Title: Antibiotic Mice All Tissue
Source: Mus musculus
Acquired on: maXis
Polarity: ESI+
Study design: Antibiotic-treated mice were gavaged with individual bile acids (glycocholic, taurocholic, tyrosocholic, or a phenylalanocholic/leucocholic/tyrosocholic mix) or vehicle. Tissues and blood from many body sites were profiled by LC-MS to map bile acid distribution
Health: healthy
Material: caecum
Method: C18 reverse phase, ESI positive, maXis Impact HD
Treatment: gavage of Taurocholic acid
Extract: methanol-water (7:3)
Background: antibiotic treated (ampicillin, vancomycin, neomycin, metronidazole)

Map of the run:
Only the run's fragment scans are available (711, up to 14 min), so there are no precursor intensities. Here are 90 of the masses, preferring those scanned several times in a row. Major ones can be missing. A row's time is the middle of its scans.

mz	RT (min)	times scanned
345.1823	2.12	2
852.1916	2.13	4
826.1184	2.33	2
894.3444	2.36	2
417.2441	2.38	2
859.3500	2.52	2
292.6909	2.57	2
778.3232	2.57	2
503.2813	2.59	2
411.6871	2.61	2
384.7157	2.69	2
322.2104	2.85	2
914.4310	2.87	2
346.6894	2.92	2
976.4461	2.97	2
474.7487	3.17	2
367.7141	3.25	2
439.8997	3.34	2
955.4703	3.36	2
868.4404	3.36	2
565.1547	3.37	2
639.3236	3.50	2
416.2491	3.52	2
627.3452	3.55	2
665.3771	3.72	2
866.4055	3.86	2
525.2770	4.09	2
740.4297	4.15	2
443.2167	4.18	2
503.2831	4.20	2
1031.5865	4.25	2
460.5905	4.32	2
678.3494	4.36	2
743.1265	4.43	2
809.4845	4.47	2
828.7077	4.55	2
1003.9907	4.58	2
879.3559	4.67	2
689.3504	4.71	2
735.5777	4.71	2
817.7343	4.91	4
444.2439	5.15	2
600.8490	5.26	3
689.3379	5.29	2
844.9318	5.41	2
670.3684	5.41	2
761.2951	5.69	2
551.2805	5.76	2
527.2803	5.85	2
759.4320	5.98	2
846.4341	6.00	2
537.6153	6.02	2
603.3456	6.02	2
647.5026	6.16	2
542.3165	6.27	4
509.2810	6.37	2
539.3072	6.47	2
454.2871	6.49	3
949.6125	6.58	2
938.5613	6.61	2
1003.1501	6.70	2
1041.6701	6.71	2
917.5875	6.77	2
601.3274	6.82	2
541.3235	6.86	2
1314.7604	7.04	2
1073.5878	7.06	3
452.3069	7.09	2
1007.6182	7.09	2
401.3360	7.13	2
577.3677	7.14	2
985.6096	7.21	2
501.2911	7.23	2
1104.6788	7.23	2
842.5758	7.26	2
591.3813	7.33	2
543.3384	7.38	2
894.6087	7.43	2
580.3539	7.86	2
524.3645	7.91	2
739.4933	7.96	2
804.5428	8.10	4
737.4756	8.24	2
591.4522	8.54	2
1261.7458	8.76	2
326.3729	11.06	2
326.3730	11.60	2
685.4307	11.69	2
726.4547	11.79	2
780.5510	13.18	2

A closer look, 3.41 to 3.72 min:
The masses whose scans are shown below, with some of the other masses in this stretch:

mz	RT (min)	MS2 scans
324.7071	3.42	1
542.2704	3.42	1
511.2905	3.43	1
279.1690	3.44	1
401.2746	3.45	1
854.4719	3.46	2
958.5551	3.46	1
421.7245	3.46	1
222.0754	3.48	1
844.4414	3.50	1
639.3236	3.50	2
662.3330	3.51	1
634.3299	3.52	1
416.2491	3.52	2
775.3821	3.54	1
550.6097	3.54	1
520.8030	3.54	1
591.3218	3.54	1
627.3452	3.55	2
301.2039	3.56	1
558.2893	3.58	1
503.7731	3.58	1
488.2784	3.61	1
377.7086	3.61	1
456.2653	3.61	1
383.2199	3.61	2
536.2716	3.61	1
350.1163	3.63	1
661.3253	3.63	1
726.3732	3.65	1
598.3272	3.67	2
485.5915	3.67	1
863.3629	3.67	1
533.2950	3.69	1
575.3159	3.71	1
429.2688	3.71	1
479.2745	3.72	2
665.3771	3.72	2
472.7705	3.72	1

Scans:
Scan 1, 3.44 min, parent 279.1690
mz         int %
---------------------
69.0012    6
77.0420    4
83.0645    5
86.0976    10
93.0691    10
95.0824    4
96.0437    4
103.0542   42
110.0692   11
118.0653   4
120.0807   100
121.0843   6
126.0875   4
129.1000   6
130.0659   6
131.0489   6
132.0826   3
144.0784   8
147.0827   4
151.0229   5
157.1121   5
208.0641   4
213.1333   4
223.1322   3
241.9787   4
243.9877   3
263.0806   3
C15H23N2O3+; most likely C15H22N2O3 as [M+H]+. No structure assigned. A better scan would help confirm this.
Peaks:
  m/z 131.0489 C9H7O+
  m/z 130.0659 C9H8N+
  m/z 103.0542 C8H7+
  m/z 93.0691 C7H9+

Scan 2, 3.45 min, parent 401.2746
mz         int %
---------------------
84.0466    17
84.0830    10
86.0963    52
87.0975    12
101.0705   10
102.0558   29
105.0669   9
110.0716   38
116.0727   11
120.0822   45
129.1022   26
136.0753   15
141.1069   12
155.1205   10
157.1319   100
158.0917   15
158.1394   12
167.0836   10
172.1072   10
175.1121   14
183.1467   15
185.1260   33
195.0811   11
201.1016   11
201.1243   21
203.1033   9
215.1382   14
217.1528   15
Small ions: 102.0558 C4H8NO2+, 101.0705 C4H9N2O+, 86.0963 C5H12N+.

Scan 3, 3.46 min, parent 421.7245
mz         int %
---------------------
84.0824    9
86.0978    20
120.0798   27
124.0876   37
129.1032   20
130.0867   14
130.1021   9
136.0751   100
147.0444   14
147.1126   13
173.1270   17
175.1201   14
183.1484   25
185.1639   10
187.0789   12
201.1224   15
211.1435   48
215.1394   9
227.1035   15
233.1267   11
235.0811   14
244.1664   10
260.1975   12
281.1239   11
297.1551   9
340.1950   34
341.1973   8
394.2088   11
Small ions: 130.0867 C6H12NO2+, 129.1032 C6H13N2O+.

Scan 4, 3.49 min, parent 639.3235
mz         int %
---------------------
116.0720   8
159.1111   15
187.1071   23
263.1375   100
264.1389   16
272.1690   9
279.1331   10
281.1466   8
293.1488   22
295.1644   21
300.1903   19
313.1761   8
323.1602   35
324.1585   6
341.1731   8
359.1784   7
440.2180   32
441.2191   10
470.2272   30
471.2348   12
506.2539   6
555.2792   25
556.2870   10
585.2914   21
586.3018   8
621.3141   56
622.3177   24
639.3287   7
Ion formula probably C30H47N4O11+. A better scan would help confirm this.
Ranked candidates for C30H46N4O11 [M+H]+:
  CC(C)CC(NC(=O)C(NCC(=O)C(O)C(O)C(O)CO)C(C)O)C(=O)NC(Cc1ccccc1)C(=O)N1CCCC1C(=O)O (in silico), p=0.07
  CCC(C)C(NC(=O)C(NCC(=O)C(O)C(O)C(O)CO)C(C)O)C(=O)NC(Cc1ccccc1)C(=O)N1CCCC1C(=O)O (in silico), p=0.04
  something else, p=0.89
Peaks:
  m/z 639.3287 C30H47N4O11+ (precursor)
  m/z 621.3141 C30H45N4O10+ (H2O lost)
  m/z 585.2914 C30H41N4O8+ (3 H2O lost)
  m/z 556.2870 C26H42N3O10+ (C4H5NO lost)
  m/z 440.2180 C26H32O6+•
  m/z 324.1585 C20H22NO3+
  m/z 323.1602 C16H23N2O5+
  m/z 313.1761 C15H25N2O5+
  m/z 300.1903 C14H26N3O4+
  m/z 295.1644 C15H23N2O4+
  m/z 293.1488 C15H21N2O4+
  m/z 279.1331 C14H19N2O4+
  m/z 263.1375 C14H19N2O3+
  m/z 187.1071 C8H15N2O3+

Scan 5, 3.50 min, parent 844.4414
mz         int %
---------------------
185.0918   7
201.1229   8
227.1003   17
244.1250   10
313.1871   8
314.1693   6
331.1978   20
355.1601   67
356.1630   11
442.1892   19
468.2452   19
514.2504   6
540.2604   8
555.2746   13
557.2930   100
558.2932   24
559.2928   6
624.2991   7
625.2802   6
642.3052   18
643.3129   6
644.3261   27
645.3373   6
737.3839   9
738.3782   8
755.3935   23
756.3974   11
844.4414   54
Ion formula probably C36H62N9O14+.
Peaks:
  m/z 755.3935 C33H55N8O12+ (C3H7NO2 lost)
  m/z 738.3782 C32H52N9O11+
  m/z 737.3839 C33H53N8O11+
  m/z 201.1229 C9H17N2O3+
  m/z 185.0918 C8H13N2O3+

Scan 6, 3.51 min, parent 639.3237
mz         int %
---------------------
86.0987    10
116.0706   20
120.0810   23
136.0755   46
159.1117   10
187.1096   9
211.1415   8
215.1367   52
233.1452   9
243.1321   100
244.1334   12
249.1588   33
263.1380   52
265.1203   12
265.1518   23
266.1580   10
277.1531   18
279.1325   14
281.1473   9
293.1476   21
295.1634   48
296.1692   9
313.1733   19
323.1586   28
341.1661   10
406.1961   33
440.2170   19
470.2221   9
Ion formula probably C30H47N4O11+. A better scan would help confirm this.
Ranked candidates for C30H46N4O11 [M+H]+:
  CC(C)CC(NC(=O)C(NCC(=O)C(O)C(O)C(O)CO)C(C)O)C(=O)NC(Cc1ccccc1)C(=O)N1CCCC1C(=O)O (in silico), p=0.07
  CCC(C)C(NC(=O)C(NCC(=O)C(O)C(O)C(O)CO)C(C)O)C(=O)NC(Cc1ccccc1)C(=O)N1CCCC1C(=O)O (in silico), p=0.04
  something else, p=0.89
Peaks:
  m/z 406.1961 C20H28N3O6+
  m/z 323.1586 C16H23N2O5+
  m/z 295.1634 C15H23N2O4+
  m/z 293.1476 C15H21N2O4+
  m/z 281.1473 C14H21N2O4+
  m/z 279.1325 C14H19N2O4+
  m/z 277.1531 C15H21N2O3+
  m/z 263.1380 C14H19N2O3+
  m/z 249.1588 C14H21N2O2+
  m/z 243.1321 C11H19N2O4+
  m/z 159.1117 C7H15N2O2+
  m/z 136.0755 C8H10NO+
  m/z 116.0706 C5H10NO2+

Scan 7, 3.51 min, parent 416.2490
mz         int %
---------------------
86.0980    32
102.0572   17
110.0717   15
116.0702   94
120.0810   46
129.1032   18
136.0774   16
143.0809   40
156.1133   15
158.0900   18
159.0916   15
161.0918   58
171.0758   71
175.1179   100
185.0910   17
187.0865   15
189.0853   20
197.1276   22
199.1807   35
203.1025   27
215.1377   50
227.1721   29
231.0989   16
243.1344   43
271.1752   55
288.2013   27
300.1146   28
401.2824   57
Small ions: 116.0702 C5H10NO2+.

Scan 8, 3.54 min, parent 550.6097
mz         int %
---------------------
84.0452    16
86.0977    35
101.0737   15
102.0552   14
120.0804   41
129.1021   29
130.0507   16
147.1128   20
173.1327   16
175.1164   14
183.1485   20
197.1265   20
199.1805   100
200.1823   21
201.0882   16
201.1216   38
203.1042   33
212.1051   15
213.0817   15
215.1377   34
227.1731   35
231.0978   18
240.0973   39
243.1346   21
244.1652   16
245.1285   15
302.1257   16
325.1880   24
Small ions: 173.1327 C13H17+, 102.0552 C4H8NO2+, 84.0452 C4H6NO+.

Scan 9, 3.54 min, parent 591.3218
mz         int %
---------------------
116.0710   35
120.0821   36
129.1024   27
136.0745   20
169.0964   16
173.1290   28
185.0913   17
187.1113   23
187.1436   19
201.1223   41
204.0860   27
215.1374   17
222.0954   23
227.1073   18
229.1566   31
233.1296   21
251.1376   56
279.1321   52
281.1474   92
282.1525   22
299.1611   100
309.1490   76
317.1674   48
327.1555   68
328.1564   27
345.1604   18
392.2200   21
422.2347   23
C26H47N4O11+; most likely C26H46N4O11 as [M+H]+. No structure assigned.
Peaks:
  m/z 422.2347 C19H36NO9+
  m/z 392.2200 C22H32O6+•
  m/z 345.1604 C10H25N4O9+
  m/z 327.1555 C15H23N2O6+
  m/z 317.1674 C9H25N4O8+
  m/z 309.1490 C20H21O3+
  m/z 299.1611 C14H23N2O5+
  m/z 281.1474 C14H21N2O4+
  m/z 279.1321 C14H19N2O4+
  m/z 251.1376 C13H19N2O3+
  m/z 233.1296 C13H17N2O2+
  m/z 227.1073 C15H15O2+
  m/z 215.1374 C10H19N2O3+
  m/z 204.0860 C8H14NO5+
  m/z 201.1223 C9H17N2O3+
  m/z 187.1436 C9H19N2O2+
  m/z 187.1113 C13H15O+
  m/z 185.0913 C8H13N2O3+
  m/z 173.1290 C8H17N2O2+
  m/z 169.0964 C8H13N2O2+
  m/z 136.0745 C8H10NO+
  m/z 129.1024 C6H13N2O+
  m/z 116.0710 C5H10NO2+

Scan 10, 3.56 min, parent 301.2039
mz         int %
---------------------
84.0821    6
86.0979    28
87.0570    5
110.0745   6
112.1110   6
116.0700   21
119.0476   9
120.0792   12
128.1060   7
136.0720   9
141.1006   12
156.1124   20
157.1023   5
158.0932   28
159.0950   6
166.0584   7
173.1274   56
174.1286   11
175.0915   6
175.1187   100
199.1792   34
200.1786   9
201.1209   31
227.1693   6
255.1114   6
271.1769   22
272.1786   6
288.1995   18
Small ions: 112.1110 C7H14N+.

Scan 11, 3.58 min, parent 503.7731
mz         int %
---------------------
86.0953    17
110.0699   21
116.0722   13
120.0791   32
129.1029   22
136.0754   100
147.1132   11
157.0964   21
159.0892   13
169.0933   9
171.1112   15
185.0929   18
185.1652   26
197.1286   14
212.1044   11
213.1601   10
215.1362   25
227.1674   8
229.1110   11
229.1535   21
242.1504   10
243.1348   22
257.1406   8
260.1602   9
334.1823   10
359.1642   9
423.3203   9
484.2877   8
Small ions: 129.1029 C6H13N2O+, 86.0953 C5H12N+.

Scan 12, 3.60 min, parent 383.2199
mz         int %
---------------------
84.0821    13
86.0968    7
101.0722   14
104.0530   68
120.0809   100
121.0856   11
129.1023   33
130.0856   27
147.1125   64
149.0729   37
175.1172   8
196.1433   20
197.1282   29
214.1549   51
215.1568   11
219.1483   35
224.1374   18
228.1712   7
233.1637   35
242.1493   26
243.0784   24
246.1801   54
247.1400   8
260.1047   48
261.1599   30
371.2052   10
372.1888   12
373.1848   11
Small ions: 86.0968 C5H12N+.

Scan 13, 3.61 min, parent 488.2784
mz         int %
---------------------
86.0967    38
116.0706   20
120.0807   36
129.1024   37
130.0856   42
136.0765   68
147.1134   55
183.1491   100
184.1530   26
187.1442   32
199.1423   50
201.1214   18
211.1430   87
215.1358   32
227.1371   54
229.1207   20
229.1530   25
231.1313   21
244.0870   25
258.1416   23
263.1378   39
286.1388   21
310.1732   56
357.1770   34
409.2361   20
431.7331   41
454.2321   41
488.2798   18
Small ions: 136.0765 C8H10NO+, 116.0706 C5H10NO2+, 86.0967 C5H12N+.

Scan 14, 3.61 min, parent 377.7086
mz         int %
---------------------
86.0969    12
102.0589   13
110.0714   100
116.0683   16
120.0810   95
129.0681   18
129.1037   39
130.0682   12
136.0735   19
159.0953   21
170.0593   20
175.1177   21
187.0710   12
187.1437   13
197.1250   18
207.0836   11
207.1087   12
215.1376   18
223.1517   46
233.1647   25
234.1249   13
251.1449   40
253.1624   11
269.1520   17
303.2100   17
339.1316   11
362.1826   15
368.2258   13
Small ions: 86.0969 C5H12N+.

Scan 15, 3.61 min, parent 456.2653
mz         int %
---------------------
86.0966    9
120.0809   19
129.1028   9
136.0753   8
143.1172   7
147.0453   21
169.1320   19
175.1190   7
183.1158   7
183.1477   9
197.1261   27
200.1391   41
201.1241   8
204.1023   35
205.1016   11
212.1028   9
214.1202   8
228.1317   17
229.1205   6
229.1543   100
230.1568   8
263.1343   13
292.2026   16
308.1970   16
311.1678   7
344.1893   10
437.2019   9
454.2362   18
Small ions: 129.1028 C6H13N2O+, 86.0966 C5H12N+.

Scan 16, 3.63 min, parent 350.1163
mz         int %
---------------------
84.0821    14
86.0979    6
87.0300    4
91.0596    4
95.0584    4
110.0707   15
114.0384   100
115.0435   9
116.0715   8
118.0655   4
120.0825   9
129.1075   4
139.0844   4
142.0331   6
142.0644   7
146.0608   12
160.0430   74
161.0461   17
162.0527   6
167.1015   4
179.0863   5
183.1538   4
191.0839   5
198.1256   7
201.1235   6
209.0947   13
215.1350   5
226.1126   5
Ion formula probably C16H20N3O4S+.

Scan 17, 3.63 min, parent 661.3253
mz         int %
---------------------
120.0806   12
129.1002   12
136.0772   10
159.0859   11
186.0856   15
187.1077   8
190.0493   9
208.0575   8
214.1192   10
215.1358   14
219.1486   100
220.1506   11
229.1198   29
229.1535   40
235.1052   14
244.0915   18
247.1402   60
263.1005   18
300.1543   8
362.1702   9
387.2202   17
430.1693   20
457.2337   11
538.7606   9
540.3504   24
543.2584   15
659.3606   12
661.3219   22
No confident match or formula.

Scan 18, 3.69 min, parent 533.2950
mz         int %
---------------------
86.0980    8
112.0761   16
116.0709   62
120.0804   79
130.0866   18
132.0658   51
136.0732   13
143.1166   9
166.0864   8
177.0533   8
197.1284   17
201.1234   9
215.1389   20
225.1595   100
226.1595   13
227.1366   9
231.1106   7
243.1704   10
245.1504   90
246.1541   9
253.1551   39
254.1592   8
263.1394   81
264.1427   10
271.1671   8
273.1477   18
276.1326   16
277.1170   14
C27H41N4O7+; most likely C27H40N4O7 as [M+H]+. No structure assigned.
Peaks:
  m/z 277.1170 C14H17N2O4+
  m/z 276.1326 C14H18N3O3+
  m/z 273.1477 C17H21O3+
  m/z 263.1394 C14H19N2O3+
  m/z 253.1551 C13H21N2O3+
  m/z 245.1504 C11H21N2O4+
  m/z 243.1704 C12H23N2O3+
  m/z 231.1106 C13H15N2O2+
  m/z 226.1595 C16H20N+
  m/z 225.1595 C12H21N2O2+
  m/z 215.1389 C10H19N2O3+
  m/z 201.1234 C9H17N2O3+
  m/z 197.1284 C10H17N2O2+
  m/z 177.0533 C10H9O3+
  m/z 166.0864 C9H12NO2+
  m/z 143.1166 C7H15N2O+
  m/z 132.0658 C5H10NO3+
  m/z 130.0866 C6H12NO2+
  m/z 116.0709 C5H10NO2+
  m/z 112.0761 C6H10NO+

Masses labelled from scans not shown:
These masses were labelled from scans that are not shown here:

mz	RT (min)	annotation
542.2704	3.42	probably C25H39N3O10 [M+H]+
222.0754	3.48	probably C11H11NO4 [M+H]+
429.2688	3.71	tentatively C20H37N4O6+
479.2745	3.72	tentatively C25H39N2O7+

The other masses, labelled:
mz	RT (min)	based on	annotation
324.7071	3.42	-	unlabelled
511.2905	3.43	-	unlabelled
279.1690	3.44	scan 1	probably C15H22N2O3 [M+H]+
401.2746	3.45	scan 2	unlabelled
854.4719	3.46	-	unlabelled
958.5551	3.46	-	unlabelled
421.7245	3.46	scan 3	unlabelled
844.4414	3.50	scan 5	tentatively C36H62N9O14+
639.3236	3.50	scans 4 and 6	tentatively C30H47N4O11+
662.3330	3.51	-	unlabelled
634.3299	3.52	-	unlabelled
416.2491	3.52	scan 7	unlabelled
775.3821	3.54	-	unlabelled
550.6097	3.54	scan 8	unlabelled
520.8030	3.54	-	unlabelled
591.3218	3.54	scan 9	probably C26H46N4O11 [M+H]+
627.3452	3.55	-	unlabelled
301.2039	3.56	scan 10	unlabelled
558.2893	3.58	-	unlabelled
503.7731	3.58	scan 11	unlabelled
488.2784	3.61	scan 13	unlabelled
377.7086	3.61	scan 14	unlabelled
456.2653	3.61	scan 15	unlabelled
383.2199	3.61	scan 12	unlabelled
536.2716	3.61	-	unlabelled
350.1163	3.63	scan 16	tentatively C16H20N3O4S+
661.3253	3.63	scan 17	unlabelled
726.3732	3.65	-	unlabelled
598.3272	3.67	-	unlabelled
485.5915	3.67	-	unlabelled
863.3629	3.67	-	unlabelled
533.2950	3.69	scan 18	probably C27H40N4O7 [M+H]+
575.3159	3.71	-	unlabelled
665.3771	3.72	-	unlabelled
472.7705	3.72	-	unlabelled